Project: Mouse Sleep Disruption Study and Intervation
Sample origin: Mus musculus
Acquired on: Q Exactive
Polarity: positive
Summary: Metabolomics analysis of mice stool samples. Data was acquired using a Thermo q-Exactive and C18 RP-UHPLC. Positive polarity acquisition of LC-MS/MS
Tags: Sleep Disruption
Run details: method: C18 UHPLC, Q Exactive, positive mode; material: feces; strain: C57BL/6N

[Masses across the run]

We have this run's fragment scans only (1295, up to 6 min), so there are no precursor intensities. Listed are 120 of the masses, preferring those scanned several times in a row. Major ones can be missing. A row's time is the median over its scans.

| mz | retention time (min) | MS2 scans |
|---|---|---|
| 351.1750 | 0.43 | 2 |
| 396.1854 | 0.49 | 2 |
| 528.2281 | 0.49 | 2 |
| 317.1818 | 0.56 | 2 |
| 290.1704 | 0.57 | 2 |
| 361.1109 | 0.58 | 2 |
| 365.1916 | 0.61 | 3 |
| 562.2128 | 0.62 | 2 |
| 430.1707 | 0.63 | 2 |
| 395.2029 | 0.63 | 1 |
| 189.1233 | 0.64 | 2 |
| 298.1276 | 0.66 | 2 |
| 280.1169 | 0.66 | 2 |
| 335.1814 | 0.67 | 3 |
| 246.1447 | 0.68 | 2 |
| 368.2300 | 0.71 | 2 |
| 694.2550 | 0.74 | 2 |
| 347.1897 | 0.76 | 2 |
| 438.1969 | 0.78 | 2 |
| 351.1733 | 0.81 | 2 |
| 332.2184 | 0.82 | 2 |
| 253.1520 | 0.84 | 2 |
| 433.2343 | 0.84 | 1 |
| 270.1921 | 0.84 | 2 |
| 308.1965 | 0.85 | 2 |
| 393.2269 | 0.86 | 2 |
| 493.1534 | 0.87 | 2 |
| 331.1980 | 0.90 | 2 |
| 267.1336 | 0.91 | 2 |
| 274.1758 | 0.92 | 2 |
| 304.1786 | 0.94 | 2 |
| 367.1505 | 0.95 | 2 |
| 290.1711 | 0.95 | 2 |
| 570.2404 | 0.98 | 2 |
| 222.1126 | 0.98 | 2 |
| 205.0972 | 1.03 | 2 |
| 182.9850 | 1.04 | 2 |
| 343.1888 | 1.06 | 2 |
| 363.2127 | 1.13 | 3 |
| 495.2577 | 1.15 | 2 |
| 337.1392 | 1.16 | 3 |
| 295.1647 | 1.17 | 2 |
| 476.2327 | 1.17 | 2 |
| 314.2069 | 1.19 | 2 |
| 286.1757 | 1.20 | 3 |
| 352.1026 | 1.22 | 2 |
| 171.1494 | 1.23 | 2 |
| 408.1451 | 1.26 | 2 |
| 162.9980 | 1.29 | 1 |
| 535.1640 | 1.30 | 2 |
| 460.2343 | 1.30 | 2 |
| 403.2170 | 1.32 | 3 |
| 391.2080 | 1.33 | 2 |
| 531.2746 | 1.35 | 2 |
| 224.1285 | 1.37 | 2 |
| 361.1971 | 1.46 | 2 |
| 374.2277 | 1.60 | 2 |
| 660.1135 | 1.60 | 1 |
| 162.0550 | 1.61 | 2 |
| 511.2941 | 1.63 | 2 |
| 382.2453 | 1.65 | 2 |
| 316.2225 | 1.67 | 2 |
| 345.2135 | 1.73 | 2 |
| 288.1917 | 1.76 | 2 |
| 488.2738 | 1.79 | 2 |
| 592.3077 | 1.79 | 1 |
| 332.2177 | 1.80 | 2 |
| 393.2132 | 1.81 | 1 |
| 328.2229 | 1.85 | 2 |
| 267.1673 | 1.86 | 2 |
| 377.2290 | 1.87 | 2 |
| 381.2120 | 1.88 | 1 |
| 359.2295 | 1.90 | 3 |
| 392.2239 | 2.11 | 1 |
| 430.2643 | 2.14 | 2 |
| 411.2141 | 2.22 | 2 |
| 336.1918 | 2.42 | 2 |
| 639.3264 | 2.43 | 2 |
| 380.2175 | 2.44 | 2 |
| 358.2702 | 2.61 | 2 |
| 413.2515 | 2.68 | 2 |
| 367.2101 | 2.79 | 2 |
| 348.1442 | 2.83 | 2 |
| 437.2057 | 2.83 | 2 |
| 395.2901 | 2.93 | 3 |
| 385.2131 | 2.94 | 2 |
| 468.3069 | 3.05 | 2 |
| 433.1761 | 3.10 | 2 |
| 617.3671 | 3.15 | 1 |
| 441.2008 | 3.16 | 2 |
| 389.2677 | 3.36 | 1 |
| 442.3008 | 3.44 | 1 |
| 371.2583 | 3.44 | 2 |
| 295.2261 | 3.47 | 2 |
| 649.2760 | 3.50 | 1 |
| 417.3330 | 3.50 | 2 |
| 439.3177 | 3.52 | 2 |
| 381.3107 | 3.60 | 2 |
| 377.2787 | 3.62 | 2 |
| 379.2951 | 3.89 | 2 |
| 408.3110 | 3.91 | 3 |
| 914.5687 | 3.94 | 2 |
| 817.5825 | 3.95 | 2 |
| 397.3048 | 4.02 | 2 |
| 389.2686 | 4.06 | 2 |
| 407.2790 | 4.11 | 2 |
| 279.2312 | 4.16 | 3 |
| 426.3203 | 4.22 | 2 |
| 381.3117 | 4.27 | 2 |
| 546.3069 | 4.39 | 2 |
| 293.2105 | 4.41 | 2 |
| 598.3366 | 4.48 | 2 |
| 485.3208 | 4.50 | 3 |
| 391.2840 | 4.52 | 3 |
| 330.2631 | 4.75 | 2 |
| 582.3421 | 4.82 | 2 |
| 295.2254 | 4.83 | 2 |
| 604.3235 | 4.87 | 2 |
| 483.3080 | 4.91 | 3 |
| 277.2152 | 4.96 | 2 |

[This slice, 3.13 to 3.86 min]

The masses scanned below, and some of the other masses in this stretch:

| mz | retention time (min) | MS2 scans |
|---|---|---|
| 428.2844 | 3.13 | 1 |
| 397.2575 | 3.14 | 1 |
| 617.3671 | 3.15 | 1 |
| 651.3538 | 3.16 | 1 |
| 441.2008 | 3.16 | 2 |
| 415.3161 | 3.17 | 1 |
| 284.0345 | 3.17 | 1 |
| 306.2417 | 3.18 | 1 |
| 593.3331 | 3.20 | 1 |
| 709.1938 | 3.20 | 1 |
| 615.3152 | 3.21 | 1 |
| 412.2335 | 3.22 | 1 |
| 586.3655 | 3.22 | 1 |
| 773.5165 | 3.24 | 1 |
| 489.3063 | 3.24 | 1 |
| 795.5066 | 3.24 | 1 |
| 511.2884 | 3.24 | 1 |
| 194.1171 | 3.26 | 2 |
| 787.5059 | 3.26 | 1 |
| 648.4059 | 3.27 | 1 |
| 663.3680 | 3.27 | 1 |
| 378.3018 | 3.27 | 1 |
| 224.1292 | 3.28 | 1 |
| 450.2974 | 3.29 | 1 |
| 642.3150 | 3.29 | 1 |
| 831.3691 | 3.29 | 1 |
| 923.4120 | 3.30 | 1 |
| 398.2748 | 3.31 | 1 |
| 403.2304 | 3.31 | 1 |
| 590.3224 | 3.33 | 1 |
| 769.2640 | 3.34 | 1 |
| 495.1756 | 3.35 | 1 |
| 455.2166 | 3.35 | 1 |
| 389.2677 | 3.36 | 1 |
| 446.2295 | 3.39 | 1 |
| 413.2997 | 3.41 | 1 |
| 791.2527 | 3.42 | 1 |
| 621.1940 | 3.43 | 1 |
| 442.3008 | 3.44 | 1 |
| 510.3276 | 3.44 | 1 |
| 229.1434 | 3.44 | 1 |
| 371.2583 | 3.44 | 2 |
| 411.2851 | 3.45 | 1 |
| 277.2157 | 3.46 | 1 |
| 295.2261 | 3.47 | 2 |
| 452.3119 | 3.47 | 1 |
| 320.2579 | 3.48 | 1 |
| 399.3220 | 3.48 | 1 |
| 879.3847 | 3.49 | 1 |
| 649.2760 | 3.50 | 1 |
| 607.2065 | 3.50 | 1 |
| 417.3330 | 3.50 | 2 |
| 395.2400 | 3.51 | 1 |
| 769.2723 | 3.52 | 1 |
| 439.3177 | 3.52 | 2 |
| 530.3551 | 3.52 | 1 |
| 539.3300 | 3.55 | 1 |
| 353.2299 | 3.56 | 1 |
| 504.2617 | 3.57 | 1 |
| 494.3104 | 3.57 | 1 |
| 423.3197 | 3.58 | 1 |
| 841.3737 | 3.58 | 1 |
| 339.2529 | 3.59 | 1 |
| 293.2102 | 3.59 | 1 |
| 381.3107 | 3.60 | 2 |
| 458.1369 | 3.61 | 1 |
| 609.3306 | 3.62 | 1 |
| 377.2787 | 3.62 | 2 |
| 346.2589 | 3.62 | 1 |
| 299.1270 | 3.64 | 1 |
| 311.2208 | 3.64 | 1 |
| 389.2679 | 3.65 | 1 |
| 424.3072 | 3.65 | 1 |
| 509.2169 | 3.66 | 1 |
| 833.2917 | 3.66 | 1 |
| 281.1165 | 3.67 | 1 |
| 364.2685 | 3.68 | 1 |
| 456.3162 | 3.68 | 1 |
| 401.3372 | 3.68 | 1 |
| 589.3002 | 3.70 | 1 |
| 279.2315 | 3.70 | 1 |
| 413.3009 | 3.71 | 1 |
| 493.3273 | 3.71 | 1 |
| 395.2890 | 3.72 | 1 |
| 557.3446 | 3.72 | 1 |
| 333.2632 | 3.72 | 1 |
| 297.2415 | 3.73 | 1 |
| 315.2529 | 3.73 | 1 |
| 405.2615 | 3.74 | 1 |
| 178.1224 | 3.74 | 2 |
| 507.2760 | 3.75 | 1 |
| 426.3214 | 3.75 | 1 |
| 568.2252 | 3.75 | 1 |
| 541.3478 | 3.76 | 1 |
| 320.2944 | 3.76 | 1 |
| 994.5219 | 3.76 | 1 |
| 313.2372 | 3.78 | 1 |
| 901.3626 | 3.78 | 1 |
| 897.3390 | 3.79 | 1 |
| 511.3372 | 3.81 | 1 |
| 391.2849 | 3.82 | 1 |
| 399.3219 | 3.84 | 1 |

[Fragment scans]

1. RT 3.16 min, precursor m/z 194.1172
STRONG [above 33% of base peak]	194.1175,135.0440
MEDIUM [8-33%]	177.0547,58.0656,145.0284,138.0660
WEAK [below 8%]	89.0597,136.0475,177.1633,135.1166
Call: Tentative composition C11H16NO2+. Estimated probability 0.79.
Possible structures for C11H16NO2 [M]+ (probability):
- (4-carboxyphenyl)methyl-trimethylazanium, C[N+](C)(C)Cc1ccc(C(=O)O)cc1, p=16%
- none of these, p=84%
Peaks:
- m/z 58.0656 C3H8N+
- m/z 135.0440 C8H7O2+ (loss of C3H9N)
- m/z 135.1166 C10H15+ (loss of CHNO2)
- m/z 194.1175 C11H16NO2+ precursor

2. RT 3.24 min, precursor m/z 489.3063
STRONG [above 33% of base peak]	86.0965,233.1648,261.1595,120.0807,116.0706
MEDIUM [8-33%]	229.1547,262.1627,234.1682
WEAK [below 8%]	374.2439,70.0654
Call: C26H41N4O5+; most likely C26H40N4O5 as [M+H]+. No structure assigned. Estimated probability 0.99.
Possible structures for C26H40N4O5 [M+H]+ (probability):
- CCC(C)C(N)C(=O)NC(Cc1ccccc1)C(=O)NC(C(=O)N1CCCC1C(=O)O)C(C)CC (in silico), p=9%
- CCC(C)C(N)C(=O)NC(Cc1ccccc1)C(=O)NC(CC(C)C)C(=O)N1CCCC1C(=O)O (in silico), p=3%
- CCC(C)C(NC(=O)C(Cc1ccccc1)NC(=O)C(N)CC(C)C)C(=O)N1CCCC1C(=O)O (in silico), p=3%
- none of these, p=85%
Peaks:
- m/z 70.0654 C4H8N+
- m/z 86.0965 C5H12N+
- m/z 116.0706 C5H10NO2+
- m/z 229.1547 C11H21N2O3+
- m/z 233.1648 C14H21N2O+
- m/z 261.1595 C15H21N2O2+
- m/z 374.2439 C21H32N3O3+

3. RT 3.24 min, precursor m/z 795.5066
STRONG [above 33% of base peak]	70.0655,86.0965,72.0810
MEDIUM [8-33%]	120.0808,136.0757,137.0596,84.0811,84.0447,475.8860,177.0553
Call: Small ions: 86.0965 C5H12N+, 84.0811 C5H10N+, 84.0447 C4H6NO+, 72.0810 C4H10N+, 70.0655 C4H8N+.

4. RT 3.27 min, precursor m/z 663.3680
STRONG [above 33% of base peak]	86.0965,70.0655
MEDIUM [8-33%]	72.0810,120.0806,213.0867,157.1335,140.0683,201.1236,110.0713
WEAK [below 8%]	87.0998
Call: Small ions: 86.0965 C5H12N+, 72.0810 C4H10N+, 70.0655 C4H8N+.

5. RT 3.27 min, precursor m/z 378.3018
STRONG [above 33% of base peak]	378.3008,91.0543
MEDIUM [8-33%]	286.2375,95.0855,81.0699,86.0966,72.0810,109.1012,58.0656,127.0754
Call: Ion formula C23H40NO3+; adduct and structure open. Estimated probability 0.96.
Peaks:
- m/z 58.0656 C3H8N+
- m/z 72.0810 C4H10N+
- m/z 81.0699 C6H9+
- m/z 86.0966 C5H12N+
- m/z 91.0543 C7H7+
- m/z 95.0855 C7H11+
- m/z 109.1012 C8H13+
- m/z 127.0754 C7H11O2+
- m/z 286.2375 C16H32NO3+ (loss of C7H8)
- m/z 378.3008 C23H40NO3+ precursor

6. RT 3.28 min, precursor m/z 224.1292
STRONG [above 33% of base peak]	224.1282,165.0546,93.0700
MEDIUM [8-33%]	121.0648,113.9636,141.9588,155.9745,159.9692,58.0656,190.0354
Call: Ion formula C12H18NO3+; adduct and structure open. Estimated probability 1.00.
Peaks:
- m/z 58.0656 C3H8N+
- m/z 93.0700 C7H9+
- m/z 121.0648 C8H9O+
- m/z 165.0546 C9H9O3+ (loss of C3H9N)
- m/z 224.1282 C12H18NO3+ precursor

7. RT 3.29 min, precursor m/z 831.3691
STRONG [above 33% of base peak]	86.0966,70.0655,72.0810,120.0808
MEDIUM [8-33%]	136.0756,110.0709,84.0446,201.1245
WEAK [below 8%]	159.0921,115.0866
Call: Small ions: 115.0866 C5H11N2O+, 110.0709 C5H8N3+, 86.0966 C5H12N+, 84.0446 C4H6NO+, 72.0810 C4H10N+, 70.0655 C4H8N+.

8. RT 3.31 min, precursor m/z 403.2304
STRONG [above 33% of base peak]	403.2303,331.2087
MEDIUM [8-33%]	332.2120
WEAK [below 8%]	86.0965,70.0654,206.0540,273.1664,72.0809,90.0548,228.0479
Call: C18H36NaO8+; most likely C18H36O8 as [M+Na]+. No structure assigned. Estimated probability 0.96.
Possible structures for C18H36O8 [M+Na]+ (probability):
- CCC(C)COCCOCCOCCOCCOCCOCCC(=O)O, p=24%
- CC(O)COC(C)COC(C)COC(C)COC(C)COCCC(=O)O, p=23%
- CCCCCOCCOCCOCCOCCOCCOCCC(=O)O, p=4%
- none of these, p=49%
Peaks:
- m/z 331.2087 C15H32NaO6+ (loss of C3H4O2)
- m/z 403.2303 C18H36NaO8+ precursor

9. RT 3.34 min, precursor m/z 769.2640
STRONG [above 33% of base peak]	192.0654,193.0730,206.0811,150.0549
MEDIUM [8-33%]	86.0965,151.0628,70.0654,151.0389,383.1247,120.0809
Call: Small ions: 86.0965 C5H12N+, 70.0654 C4H8N+.

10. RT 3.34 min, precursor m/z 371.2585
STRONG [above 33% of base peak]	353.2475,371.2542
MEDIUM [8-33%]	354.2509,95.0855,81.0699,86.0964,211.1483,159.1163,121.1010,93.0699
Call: Neutral losses: H2O to 353.2475. Small ions: 159.1163 C12H15+, 121.1010 C9H13+, 95.0855 C7H11+, 93.0699 C7H9+, 86.0964 C5H12N+, 81.0699 C6H9+.

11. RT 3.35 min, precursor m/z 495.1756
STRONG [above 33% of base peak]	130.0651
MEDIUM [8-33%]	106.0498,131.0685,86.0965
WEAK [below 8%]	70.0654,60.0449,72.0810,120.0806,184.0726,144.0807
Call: Small ions: 130.0651 C9H8N+, 106.0498 C3H8NO3+, 86.0965 C5H12N+. Formula candidates: C26H27N2O8+ 0.10.

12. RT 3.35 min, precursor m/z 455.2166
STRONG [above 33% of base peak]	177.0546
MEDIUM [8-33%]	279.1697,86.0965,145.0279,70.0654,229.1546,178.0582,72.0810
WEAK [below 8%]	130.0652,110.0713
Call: C25H31N2O6+; most likely C25H30N2O6 as [M+H]+. No structure assigned. Estimated probability 0.93.
Peaks:
- m/z 70.0654 C4H8N+
- m/z 72.0810 C4H10N+
- m/z 86.0965 C5H12N+
- m/z 130.0652 C9H8N+
- m/z 145.0279 C9H5O2+
- m/z 177.0546 C10H9O3+
- m/z 229.1546 C11H21N2O3+
- m/z 279.1697 C15H23N2O3+

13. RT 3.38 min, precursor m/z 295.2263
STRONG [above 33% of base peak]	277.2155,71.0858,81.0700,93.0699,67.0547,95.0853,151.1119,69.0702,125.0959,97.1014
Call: Neutral losses: H2O to 277.2155. Small ions: 97.1014 C7H13+, 95.0853 C7H11+, 93.0699 C7H9+, 81.0700 C6H9+, 71.0858 C5H11+, 69.0702 C5H9+, 67.0547 C5H7+.

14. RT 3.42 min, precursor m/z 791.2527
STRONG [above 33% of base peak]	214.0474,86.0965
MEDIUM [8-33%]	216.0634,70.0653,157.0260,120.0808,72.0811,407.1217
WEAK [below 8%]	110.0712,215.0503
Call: Small ions: 86.0965 C5H12N+, 72.0811 C4H10N+, 70.0653 C4H8N+.

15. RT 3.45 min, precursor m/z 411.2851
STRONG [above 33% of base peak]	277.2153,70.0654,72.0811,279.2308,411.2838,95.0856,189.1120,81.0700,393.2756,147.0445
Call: Formula only (level 4): C22H38N2O5, [M+H]+.
Peaks:
- m/z 70.0654 C4H8N+
- m/z 72.0811 C4H10N+
- m/z 81.0700 C6H9+
- m/z 95.0856 C7H11+
- m/z 147.0445 C9H7O2+
- m/z 189.1120 C9H17O4+
- m/z 277.2153 C18H29O2+
- m/z 279.2308 C18H31O2+
- m/z 393.2756 C22H37N2O4+ (loss of H2O)
- m/z 411.2838 C22H39N2O5+ precursor

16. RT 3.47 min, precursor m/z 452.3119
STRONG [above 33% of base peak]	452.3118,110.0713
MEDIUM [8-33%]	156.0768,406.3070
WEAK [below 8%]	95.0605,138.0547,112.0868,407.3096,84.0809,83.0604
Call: C24H42N3O5+; most likely C24H41N3O5 as [M+H]+. No structure assigned. Estimated probability 0.91.
Possible structures for C24H41N3O5 [M+H]+ (probability):
- O=C(O)CCCCCCCCCCCCCCCCC(=O)NC(Cc1cnc[nH]1)C(=O)O (in silico), p=12%
- O=C(CCCCCCCC1OC1CCCCCCCCO)NC(Cc1cnc[nH]1)C(=O)O (in silico), p=4%
- none of these, p=84%
Peaks:
- m/z 83.0604 C4H7N2+
- m/z 84.0809 C5H10N+
- m/z 95.0605 C5H7N2+
- m/z 110.0713 C5H8N3+
- m/z 112.0868 C5H10N3+
- m/z 138.0547 C7H8NO2+
- m/z 156.0768 C6H10N3O2+
- m/z 406.3070 C23H40N3O3+ (loss of CH2O2)
- m/z 452.3118 C24H42N3O5+ precursor

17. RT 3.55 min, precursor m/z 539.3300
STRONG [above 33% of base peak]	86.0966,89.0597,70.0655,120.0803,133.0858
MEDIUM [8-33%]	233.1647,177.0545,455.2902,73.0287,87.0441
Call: Small ions: 89.0597 C4H9O2+, 87.0441 C4H7O2+, 86.0966 C5H12N+, 73.0287 C3H5O2+, 70.0655 C4H8N+.

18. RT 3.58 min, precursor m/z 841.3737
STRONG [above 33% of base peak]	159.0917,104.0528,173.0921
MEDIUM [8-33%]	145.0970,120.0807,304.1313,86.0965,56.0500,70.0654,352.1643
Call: Tentative composition C43H53N8O8S+. Estimated probability 0.56.
Peaks:
- m/z 56.0500 C3H6N+
- m/z 70.0654 C4H8N+
- m/z 86.0965 C5H12N+
- m/z 104.0528 C4H10NS+
- m/z 145.0970 C6H13N2O2+
- m/z 159.0917 C10H11N2+
- m/z 173.0921 C7H13N2O3+

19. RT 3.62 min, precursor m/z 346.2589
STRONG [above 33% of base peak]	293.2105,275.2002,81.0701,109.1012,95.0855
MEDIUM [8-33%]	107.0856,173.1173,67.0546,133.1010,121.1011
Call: Tentatively the lipid FA 18:2;O3 (C18H32O5, [M+NH4]+). Estimated probability 0.69.
Peaks:
- m/z 67.0546 C5H7+
- m/z 81.0701 C6H9+
- m/z 95.0855 C7H11+
- m/z 107.0856 C8H11+
- m/z 109.1012 C8H13+
- m/z 121.1011 C9H13+
- m/z 133.1010 C10H13+
- m/z 173.1173 C9H17O3+
- m/z 275.2002 C18H27O2+
- m/z 293.2105 C18H29O3+ (loss of 2 H2O + NH3)

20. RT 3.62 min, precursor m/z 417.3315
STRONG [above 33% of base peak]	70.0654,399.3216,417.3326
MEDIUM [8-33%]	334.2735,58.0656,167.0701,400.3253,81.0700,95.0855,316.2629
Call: Formula C22H44N2O5 ([M+H]+), rings plus double bonds: 2. No structure assigned.
Peaks:
- m/z 58.0656 C3H8N+
- m/z 70.0654 C4H8N+
- m/z 81.0700 C6H9+
- m/z 95.0855 C7H11+
- m/z 167.0701 C9H11O3+
- m/z 316.2629 C21H34NO+
- m/z 334.2735 C21H36NO2+
- m/z 399.3216 C22H43N2O4+ (loss of H2O)
- m/z 417.3326 C22H45N2O5+ precursor

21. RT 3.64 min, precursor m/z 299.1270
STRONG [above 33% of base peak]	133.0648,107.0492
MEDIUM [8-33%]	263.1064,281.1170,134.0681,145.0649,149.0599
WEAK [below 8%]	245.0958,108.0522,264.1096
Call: Enterolactone, C18H18O4, [M+H]+, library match (level 2). SMILES O=C1OCC(Cc2cccc(O)c2)C1Cc1cccc(O)c1 Regioisomers cannot be ruled out by MS2.
Peaks:
- m/z 107.0492 C7H7O+
- m/z 133.0648 C9H9O+
- m/z 145.0649 C10H9O+
- m/z 149.0599 C9H9O2+
- m/z 245.0958 C18H13O+ (loss of 3 H2O)
- m/z 263.1064 C18H15O2+ (loss of 2 H2O)
- m/z 281.1170 C18H17O3+ (loss of H2O)

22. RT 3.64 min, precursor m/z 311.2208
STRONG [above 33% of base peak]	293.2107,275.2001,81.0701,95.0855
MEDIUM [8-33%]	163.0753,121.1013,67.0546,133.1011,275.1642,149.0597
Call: Comes out with scan 19, and the two masses fit one molecule, C18H32O5, as [M+NH4]+ there and [M+H-H2O]+ here. That would make the ion C18H31O4+.
Peaks:
- m/z 67.0546 C5H7+
- m/z 81.0701 C6H9+
- m/z 95.0855 C7H11+
- m/z 121.1013 C9H13+
- m/z 133.1011 C10H13+
- m/z 149.0597 C9H9O2+
- m/z 163.0753 C10H11O2+
- m/z 275.2001 C18H27O2+ (loss of 2 H2O)
- m/z 293.2107 C18H29O3+ (loss of H2O)

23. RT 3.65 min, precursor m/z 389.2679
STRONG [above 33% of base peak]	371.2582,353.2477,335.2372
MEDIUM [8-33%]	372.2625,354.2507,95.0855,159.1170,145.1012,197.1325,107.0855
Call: Ion formula C24H37O4+; adduct and structure open. Estimated probability 0.99. Likely class: Steroids and steroid derivatives.
Peaks:
- m/z 95.0855 C7H11+
- m/z 107.0855 C8H11+
- m/z 145.1012 C11H13+
- m/z 159.1170 C12H15+
- m/z 197.1325 C15H17+
- m/z 335.2372 C24H31O+ (loss of 3 H2O)
- m/z 353.2477 C24H33O2+ (loss of 2 H2O)
- m/z 371.2582 C24H35O3+ (loss of H2O)

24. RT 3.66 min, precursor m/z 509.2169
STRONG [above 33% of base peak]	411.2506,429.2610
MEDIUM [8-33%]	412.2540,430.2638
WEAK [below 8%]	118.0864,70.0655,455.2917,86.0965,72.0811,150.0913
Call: Ion formula C24H38NaO8S+; adduct and structure open. Estimated probability 0.95. Likely class: Steroids and steroid derivatives. Another ion of the same compound would help confirm this.
Peaks:
- m/z 411.2506 C24H36NaO4+ (loss of H2O4S)
- m/z 429.2610 C24H38NaO5+ (loss of SO3)

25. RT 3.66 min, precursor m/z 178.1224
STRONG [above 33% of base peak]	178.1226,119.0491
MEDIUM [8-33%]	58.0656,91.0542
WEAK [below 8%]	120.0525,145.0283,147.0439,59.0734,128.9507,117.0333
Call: Ion formula C11H16NO+; adduct and structure open. Estimated probability 1.00.
Possible structures for C11H16NO [M]+ (probability):
- (3-formylphenyl)methyl-trimethylazanium, C[N+](C)(C)Cc1cccc(C=O)c1, p=34%
- (2-formylphenyl)methyl-trimethylazanium, C[N+](C)(C)Cc1ccccc1C=O, p=27%
- trimethyl(phenacyl)azanium, C[N+](C)(C)CC(=O)c1ccccc1, p=16%
- (4-formylphenyl)methyl-trimethylazanium, C[N+](C)(C)Cc1ccc(C=O)cc1, p=4%
- none of these, p=19%
Peaks:
- m/z 58.0656 C3H8N+
- m/z 91.0542 C7H7+ (loss of C4H9NO)
- m/z 119.0491 C8H7O+ (loss of C3H9N)
- m/z 178.1226 C11H16NO+ precursor

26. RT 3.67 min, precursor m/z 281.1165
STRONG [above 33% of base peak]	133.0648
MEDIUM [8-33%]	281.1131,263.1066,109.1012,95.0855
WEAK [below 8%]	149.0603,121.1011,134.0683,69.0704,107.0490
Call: Appears at about the same time as scan 21, and together they fit one molecule, C18H18O4, as [M+H]+ there and [M+H-H2O]+ here. That would make the ion C18H17O3+.
Peaks:
- m/z 69.0704 C5H9+
- m/z 95.0855 C7H11+
- m/z 107.0490 C7H7O+
- m/z 133.0648 C9H9O+
- m/z 149.0603 C9H9O2+
- m/z 263.1066 C18H15O2+ (loss of H2O)

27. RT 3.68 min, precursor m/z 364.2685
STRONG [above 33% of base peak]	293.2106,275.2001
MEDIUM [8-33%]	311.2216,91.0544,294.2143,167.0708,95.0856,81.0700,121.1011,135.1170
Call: C18H38NO6+; most likely C18H34O6 as [M+NH4]+. No structure assigned. Estimated probability 0.99.
Peaks:
- m/z 81.0700 C6H9+
- m/z 91.0544 C7H7+
- m/z 95.0856 C7H11+
- m/z 121.1011 C9H13+
- m/z 135.1170 C10H15+
- m/z 167.0708 C9H11O3+
- m/z 275.2001 C18H27O2+
- m/z 293.2106 C18H29O3+
- m/z 311.2216 C18H31O4+ (loss of 2 H2O + NH3)

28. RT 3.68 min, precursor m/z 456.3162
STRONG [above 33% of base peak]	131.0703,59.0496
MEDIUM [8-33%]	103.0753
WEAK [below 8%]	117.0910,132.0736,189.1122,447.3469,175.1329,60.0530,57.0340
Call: C21H46NO9+; most likely C21H42O9 as [M+NH4]+. No structure assigned. Estimated probability 0.99.
Possible structures for C21H42O9 [M+NH4]+ (probability):
- CC(O)COC(C)COC(C)COC(C)COC(C)COC(C)COC(C)C(=O)O (in silico), p=15%
- CC(O)COC(C)COC(C)COC(C)COC(C)COC(C)COCCC(=O)O, p=5%
- none of these, p=80%
Peaks:
- m/z 59.0496 C3H7O+
- m/z 103.0753 C5H11O2+
- m/z 117.0910 C6H13O2+
- m/z 131.0703 C6H11O3+
- m/z 189.1122 C9H17O4+

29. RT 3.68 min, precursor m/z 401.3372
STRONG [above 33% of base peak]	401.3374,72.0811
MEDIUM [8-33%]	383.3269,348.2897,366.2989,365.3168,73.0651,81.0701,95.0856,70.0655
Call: C22H45N2O4+; most likely C22H44N2O4 as [M+H]+. No structure assigned. Estimated probability 0.95.
Peaks:
- m/z 70.0655 C4H8N+
- m/z 72.0811 C4H10N+
- m/z 73.0651 C4H9O+
- m/z 81.0701 C6H9+
- m/z 95.0856 C7H11+
- m/z 348.2897 C22H38NO2+ (loss of 2 H2O + NH3)
- m/z 365.3168 C22H41N2O2+ (loss of 2 H2O)
- m/z 366.2989 C22H40NO3+ (loss of H2O + NH3)
- m/z 383.3269 C22H43N2O3+ (loss of H2O)
- m/z 401.3374 C22H45N2O4+ precursor

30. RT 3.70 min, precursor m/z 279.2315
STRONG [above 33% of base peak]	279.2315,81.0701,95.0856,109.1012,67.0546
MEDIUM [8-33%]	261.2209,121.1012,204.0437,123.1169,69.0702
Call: Ion formula C18H31O2+; adduct and structure open. Estimated probability 1.00.
Peaks:
- m/z 67.0546 C5H7+
- m/z 69.0702 C5H9+
- m/z 81.0701 C6H9+
- m/z 95.0856 C7H11+
- m/z 109.1012 C8H13+
- m/z 121.1012 C9H13+
- m/z 123.1169 C9H15+
- m/z 261.2209 C18H29O+ (loss of H2O)
- m/z 279.2315 C18H31O2+ precursor

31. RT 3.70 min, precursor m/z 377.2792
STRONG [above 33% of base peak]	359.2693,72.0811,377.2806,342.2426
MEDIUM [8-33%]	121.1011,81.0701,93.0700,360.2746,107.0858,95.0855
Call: Ion formula C22H37N2O3+; adduct and structure open. Estimated probability 0.99.
Peaks:
- m/z 72.0811 C4H10N+
- m/z 81.0701 C6H9+
- m/z 93.0700 C7H9+
- m/z 95.0855 C7H11+
- m/z 107.0858 C8H11+
- m/z 121.1011 C9H13+
- m/z 342.2426 C22H32NO2+ (loss of H2O + NH3)
- m/z 359.2693 C22H35N2O2+ (loss of H2O)
- m/z 377.2806 C22H37N2O3+ precursor

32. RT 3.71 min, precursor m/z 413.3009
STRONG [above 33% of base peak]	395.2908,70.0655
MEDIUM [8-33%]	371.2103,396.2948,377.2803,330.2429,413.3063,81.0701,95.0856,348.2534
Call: Ion formula C22H41N2O5+; adduct and structure open. Another ion of the same compound would help confirm this. Estimated probability 0.91.
Peaks:
- m/z 70.0655 C4H8N+
- m/z 81.0701 C6H9+
- m/z 95.0856 C7H11+
- m/z 330.2429 C21H32NO2+
- m/z 348.2534 C21H34NO3+
- m/z 377.2803 C22H37N2O3+ (loss of 2 H2O)
- m/z 395.2908 C22H39N2O4+ (loss of H2O)

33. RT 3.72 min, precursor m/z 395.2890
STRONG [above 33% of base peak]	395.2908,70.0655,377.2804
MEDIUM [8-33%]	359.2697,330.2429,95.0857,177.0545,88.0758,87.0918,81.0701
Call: Ion formula C22H39N2O4+; adduct and structure open. Estimated probability 0.99.
Peaks:
- m/z 70.0655 C4H8N+
- m/z 81.0701 C6H9+
- m/z 87.0918 C4H11N2+
- m/z 88.0758 C4H10NO+
- m/z 95.0857 C7H11+
- m/z 177.0545 C10H9O3+
- m/z 330.2429 C21H32NO2+
- m/z 359.2697 C22H35N2O2+ (loss of 2 H2O)
- m/z 377.2804 C22H37N2O3+ (loss of H2O)
- m/z 395.2908 C22H39N2O4+ precursor

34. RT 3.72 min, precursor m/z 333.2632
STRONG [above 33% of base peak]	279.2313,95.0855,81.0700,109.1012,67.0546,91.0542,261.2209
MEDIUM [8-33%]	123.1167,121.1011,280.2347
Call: C18H37O5+; most likely C18H36O5 as [M+H]+. No structure assigned. Estimated probability 0.96.
Possible structures for C18H36O5 [M+H]+ (probability):
- CCCCCC(O)C(O)CC(O)CCCCCCCCC(=O)O (in silico), p=5%
- 9,10,13-trihydroxystearic acid, CCCCCC(O)CCC(O)C(O)CCCCCCCC(=O)O, p=4%
- 9,12,13-trihydroxyoctadecanoic acid, CCCCCC(O)C(O)CCC(O)CCCCCCCC(=O)O (in silico), p=3%
- none of these, p=88%
Peaks:
- m/z 67.0546 C5H7+
- m/z 81.0700 C6H9+
- m/z 91.0542 C7H7+
- m/z 95.0855 C7H11+
- m/z 109.1012 C8H13+
- m/z 121.1011 C9H13+
- m/z 123.1167 C9H15+
- m/z 261.2209 C18H29O+
- m/z 279.2313 C18H31O2+ (loss of 3 H2O)

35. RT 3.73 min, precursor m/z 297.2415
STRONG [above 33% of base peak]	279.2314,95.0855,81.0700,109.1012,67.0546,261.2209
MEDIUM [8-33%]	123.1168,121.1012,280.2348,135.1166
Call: Elutes with scan 34, and the two masses fit one molecule, C18H36O5, as [M+H]+ there and [M+H-2H2O]+ here. That would make the ion C18H33O3+.
Peaks:
- m/z 67.0546 C5H7+
- m/z 81.0700 C6H9+
- m/z 95.0855 C7H11+
- m/z 109.1012 C8H13+
- m/z 121.1012 C9H13+
- m/z 123.1168 C9H15+
- m/z 135.1166 C10H15+
- m/z 261.2209 C18H29O+ (loss of 2 H2O)
- m/z 279.2314 C18H31O2+ (loss of H2O)

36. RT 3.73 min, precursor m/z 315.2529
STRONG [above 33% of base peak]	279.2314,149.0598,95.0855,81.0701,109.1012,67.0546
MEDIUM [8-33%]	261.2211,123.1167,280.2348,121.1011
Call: Elutes with scan 34, and the two masses fit one molecule, C18H36O5, as [M+H]+ there and [M+H-H2O]+ here. Going by this scan only: Tentatively the lipid FA 18:1;O2 (C18H34O4, [M+H]+). Estimated probability 0.53.
Peaks:
- m/z 67.0546 C5H7+
- m/z 81.0701 C6H9+
- m/z 95.0855 C7H11+
- m/z 109.1012 C8H13+
- m/z 121.1011 C9H13+
- m/z 123.1167 C9H15+
- m/z 261.2211 C18H29O+ (loss of 3 H2O)
- m/z 279.2314 C18H31O2+ (loss of 2 H2O)

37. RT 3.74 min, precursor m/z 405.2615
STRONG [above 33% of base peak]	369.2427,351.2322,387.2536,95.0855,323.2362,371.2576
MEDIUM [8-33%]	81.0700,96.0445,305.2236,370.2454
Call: C24H37O5+; most likely C24H36O5 as [M+H]+. No structure assigned. Estimated probability 0.82.
Peaks:
- m/z 81.0700 C6H9+
- m/z 95.0855 C7H11+
- m/z 323.2362 C23H31O+
- m/z 351.2322 C24H31O2+ (loss of 3 H2O)
- m/z 369.2427 C24H33O3+ (loss of 2 H2O)
- m/z 387.2536 C24H35O4+ (loss of H2O)

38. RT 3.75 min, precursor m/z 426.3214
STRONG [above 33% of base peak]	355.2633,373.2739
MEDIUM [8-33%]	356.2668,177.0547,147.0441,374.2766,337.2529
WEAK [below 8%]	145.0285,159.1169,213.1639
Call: Ion formula C24H44NO5+; adduct and structure open. Estimated probability 1.00.
Peaks:
- m/z 145.0285 C9H5O2+
- m/z 147.0441 C9H7O2+
- m/z 159.1169 C12H15+
- m/z 177.0547 C10H9O3+
- m/z 213.1639 C16H21+
- m/z 337.2529 C24H33O+
- m/z 355.2633 C24H35O2+
- m/z 373.2739 C24H37O3+ (loss of 2 H2O + NH3)

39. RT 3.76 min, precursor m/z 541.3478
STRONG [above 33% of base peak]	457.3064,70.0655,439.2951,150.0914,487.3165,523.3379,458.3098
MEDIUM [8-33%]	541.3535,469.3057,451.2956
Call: Tentative composition C28H49N2O8+. Estimated probability 0.59.
Peaks:
- m/z 70.0655 C4H8N+
- m/z 150.0914 C9H12NO+
- m/z 439.2951 C27H39N2O3+
- m/z 451.2956 C28H39N2O3+
- m/z 457.3064 C27H41N2O4+
- m/z 469.3057 C28H41N2O4+
- m/z 487.3165 C28H43N2O5+ (loss of 3 H2O)
- m/z 523.3379 C28H47N2O7+ (loss of H2O)
- m/z 541.3535 C28H49N2O8+ precursor

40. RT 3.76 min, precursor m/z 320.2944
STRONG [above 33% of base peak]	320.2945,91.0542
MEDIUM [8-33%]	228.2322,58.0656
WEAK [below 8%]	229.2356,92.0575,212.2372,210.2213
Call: C21H38NO+; most likely C21H38NO as [M]+. No structure assigned. Estimated probability 0.95.
Possible structures for C21H38NO [M]+ (probability):
- benzyl-(12-hydroxydodecyl)-dimethylazanium, C[N+](C)(CCCCCCCCCCCCO)Cc1ccccc1, p=48%
- benzyl-(2-hydroxydodecyl)-dimethylazanium, CCCCCCCCCCC(O)C[N+](C)(C)Cc1ccccc1, p=12%
- benzyl-(11-hydroxydodecyl)-dimethylazanium, CC(O)CCCCCCCCCC[N+](C)(C)Cc1ccccc1, p=10%
- none of these, p=30%
Peaks:
- m/z 58.0656 C3H8N+
- m/z 91.0542 C7H7+
- m/z 228.2322 C14H30NO+ (loss of C7H8)
- m/z 320.2945 C21H38NO+ precursor

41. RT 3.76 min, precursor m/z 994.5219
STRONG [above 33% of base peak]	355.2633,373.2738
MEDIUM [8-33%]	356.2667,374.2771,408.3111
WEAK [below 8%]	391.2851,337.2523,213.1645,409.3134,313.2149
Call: Tentative composition C48H84NO16S2+. Another ion of the same compound would help confirm this. Estimated probability 0.87.
Peaks:
- m/z 337.2523 C24H33O+
- m/z 355.2633 C24H35O2+
- m/z 373.2738 C24H37O3+
- m/z 408.3111 C24H42NO4+

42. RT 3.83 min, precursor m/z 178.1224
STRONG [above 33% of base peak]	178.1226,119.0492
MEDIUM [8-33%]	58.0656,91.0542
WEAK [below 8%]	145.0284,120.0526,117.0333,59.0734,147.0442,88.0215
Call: Ion formula C11H16NO+; adduct and structure open. Estimated probability 1.00. Likely class: Benzene and substituted derivatives.
Possible structures for C11H16NO [M]+ (probability):
- (3-formylphenyl)methyl-trimethylazanium, C[N+](C)(C)Cc1cccc(C=O)c1, p=34%
- (2-formylphenyl)methyl-trimethylazanium, C[N+](C)(C)Cc1ccccc1C=O, p=27%
- trimethyl(phenacyl)azanium, C[N+](C)(C)CC(=O)c1ccccc1, p=16%
- (4-formylphenyl)methyl-trimethylazanium, C[N+](C)(C)Cc1ccc(C=O)cc1, p=4%
- none of these, p=19%
Peaks:
- m/z 58.0656 C3H8N+
- m/z 91.0542 C7H7+ (loss of C4H9NO)
- m/z 119.0492 C8H7O+ (loss of C3H9N)
- m/z 178.1226 C11H16NO+ precursor

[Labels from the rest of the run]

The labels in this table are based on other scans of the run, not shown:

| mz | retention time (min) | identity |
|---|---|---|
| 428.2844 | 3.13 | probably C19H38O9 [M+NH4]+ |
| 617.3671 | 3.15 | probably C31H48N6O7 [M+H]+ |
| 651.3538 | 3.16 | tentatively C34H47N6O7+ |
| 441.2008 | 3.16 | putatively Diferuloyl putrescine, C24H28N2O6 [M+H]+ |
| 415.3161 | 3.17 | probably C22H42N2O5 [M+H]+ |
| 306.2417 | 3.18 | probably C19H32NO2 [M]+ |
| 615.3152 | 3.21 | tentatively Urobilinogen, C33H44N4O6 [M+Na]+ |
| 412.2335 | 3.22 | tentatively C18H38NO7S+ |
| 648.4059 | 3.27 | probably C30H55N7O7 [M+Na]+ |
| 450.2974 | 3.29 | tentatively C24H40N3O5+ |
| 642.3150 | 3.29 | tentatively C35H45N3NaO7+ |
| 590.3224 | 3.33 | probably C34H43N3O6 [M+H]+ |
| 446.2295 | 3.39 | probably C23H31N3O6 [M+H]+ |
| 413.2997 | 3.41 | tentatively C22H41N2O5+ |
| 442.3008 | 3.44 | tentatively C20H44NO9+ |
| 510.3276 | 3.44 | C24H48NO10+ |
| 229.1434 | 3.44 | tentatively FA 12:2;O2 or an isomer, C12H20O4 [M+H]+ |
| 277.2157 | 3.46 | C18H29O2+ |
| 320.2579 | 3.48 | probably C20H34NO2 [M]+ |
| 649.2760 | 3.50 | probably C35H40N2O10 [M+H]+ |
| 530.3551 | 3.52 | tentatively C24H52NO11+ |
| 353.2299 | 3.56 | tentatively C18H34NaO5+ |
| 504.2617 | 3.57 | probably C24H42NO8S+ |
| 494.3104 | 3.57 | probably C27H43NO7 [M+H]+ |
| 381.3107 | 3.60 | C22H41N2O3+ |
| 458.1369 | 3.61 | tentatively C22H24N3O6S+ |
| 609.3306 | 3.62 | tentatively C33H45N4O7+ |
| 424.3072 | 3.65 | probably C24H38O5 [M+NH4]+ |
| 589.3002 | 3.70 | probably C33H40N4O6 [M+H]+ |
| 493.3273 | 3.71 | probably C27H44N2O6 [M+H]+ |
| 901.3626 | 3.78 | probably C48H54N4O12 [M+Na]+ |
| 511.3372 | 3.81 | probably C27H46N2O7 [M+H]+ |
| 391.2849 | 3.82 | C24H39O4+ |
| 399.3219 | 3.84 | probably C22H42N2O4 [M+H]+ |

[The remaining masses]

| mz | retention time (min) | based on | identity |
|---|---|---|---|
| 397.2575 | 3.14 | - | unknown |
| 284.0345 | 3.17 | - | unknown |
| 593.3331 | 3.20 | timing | probably [M+H]+ of the molecule that gives 615.3152 (tentatively Urobilinogen) |
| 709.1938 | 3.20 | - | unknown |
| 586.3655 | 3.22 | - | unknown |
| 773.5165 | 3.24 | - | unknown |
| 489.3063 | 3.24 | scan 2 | probably C26H40N4O5 [M+H]+ |
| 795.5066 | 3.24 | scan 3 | unknown |
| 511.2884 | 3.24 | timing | probably [M+Na]+ of the molecule that gives 489.3063 (C26H40N4O5) |
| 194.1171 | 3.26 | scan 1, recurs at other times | tentatively C11H16NO2+ (perhaps background, or a peak's tail) |
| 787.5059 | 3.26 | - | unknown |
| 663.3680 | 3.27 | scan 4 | unknown |
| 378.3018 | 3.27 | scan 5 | C23H40NO3+ |
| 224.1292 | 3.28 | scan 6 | C12H18NO3+ |
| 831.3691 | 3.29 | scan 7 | unknown |
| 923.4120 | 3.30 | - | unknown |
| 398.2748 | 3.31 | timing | probably [M+NH4]+ of the molecule that gives 403.2304 (C18H36O8) |
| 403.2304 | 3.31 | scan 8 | probably C18H36O8 [M+Na]+ |
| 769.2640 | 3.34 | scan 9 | unknown |
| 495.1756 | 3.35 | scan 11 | unknown |
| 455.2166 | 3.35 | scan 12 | probably C25H30N2O6 [M+H]+ |
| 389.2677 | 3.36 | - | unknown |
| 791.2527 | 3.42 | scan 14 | unknown |
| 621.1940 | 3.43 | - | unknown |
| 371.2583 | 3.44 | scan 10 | unknown |
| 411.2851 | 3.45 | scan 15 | probably C22H38N2O5 [M+H]+ |
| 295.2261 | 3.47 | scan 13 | unknown |
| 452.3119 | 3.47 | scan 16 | probably C24H41N3O5 [M+H]+ |
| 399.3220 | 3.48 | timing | probably [M+H-H2O]+ of the molecule that gives 417.3330 (C22H44N2O5) |
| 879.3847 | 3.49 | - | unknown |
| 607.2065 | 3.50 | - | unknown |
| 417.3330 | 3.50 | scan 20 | probably C22H44N2O5 [M+H]+ |
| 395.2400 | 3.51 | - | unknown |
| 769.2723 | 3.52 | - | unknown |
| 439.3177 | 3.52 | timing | probably [M+Na]+ of the molecule that gives 417.3330 (C22H44N2O5) |
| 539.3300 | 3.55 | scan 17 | unknown |
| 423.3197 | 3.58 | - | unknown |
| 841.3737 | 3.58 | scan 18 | tentatively C43H53N8O8S+ |
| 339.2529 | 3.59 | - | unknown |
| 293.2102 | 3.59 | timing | probably [M+H-2H2O]+ of the molecule that gives 346.2589 (tentatively FA 18:2;O3) |
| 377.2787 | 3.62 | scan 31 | C22H37N2O3+ |
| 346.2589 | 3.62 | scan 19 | tentatively FA 18:2;O3, C18H32O5 [M+NH4]+ |
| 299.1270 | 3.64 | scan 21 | putatively Enterolactone, C18H18O4 [M+H]+ |
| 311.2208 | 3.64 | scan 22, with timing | probably [M+H-H2O]+ of the molecule that gives 346.2589 (tentatively FA 18:2;O3) |
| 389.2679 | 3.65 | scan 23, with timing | probably [M+H-H2O]+ of the molecule that gives 424.3072 (C24H38O5) |
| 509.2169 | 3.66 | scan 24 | probably C24H38NaO8S+ |
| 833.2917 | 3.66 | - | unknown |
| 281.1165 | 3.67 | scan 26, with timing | probably [M+H-H2O]+ of the molecule that gives 299.1270 (putatively Enterolactone) |
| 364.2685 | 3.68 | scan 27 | probably C18H34O6 [M+NH4]+ |
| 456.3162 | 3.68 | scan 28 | probably C21H42O9 [M+NH4]+ |
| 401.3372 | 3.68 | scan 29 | probably C22H44N2O4 [M+H]+ |
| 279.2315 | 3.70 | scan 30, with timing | probably [M+H-2H2O]+ of the molecule that gives 315.2529 (tentatively FA 18:1;O2) |
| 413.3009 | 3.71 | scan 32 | probably C22H41N2O5+ |
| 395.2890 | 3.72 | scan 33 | C22H39N2O4+ |
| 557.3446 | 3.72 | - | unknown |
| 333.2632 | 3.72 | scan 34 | probably C18H36O5 [M+H]+ |
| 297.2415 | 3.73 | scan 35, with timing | probably [M+H-H2O]+ of the molecule that gives 315.2529 (tentatively FA 18:1;O2) |
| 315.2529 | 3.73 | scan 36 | tentatively FA 18:1;O2, C18H34O4 [M+H]+ |
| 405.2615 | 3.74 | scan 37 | probably C24H36O5 [M+H]+ |
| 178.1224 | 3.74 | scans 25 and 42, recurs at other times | C11H16NO+ (perhaps background, or a peak's tail) |
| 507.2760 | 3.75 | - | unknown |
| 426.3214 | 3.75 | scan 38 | C24H44NO5+ |
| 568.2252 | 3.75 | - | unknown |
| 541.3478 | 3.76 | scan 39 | tentatively C28H49N2O8+ |
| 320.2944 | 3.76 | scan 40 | probably C21H38NO [M]+ |
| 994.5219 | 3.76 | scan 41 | tentatively C48H84NO16S2+ |
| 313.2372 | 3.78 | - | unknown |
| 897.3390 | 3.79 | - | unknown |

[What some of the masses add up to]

- At 3.21 min, 2 masses probably come from one molecule, tentatively Urobilinogen (C33H44N4O6): 615.3152 [M+Na]+ and 593.3331 [M+H]+.
- At 3.24 min, 2 masses probably come from one molecule, C26H40N4O5: 489.3063 [M+H]+ and 511.2884 [M+Na]+.
- At 3.31 min, 2 masses probably come from one molecule, C18H36O8: 403.2304 [M+Na]+ and 398.2748 [M+NH4]+.
- At 3.50 min, 3 masses probably come from one molecule, C22H44N2O5: 417.3330 [M+H]+, 439.3177 [M+Na]+ and 399.3220 [M+H-H2O]+.
- At 3.62 min, 3 masses probably come from one molecule, tentatively FA 18:2;O3 (C18H32O5): 346.2589 [M+NH4]+, 311.2208 [M+H-H2O]+ and 293.2102 [M+H-2H2O]+.
- At 3.64 min, 2 masses probably come from one molecule, putatively Enterolactone (C18H18O4): 299.1270 [M+H]+ and 281.1165 [M+H-H2O]+.
- At 3.65 min, 2 masses probably come from one molecule, C24H38O5: 424.3072 [M+NH4]+ and 389.2679 [M+H-H2O]+.
- At 3.73 min, 3 masses probably come from one molecule, tentatively FA 18:1;O2 (C18H34O4): 315.2529 [M+H]+, 297.2415 [M+H-H2O]+ and 279.2315 [M+H-2H2O]+.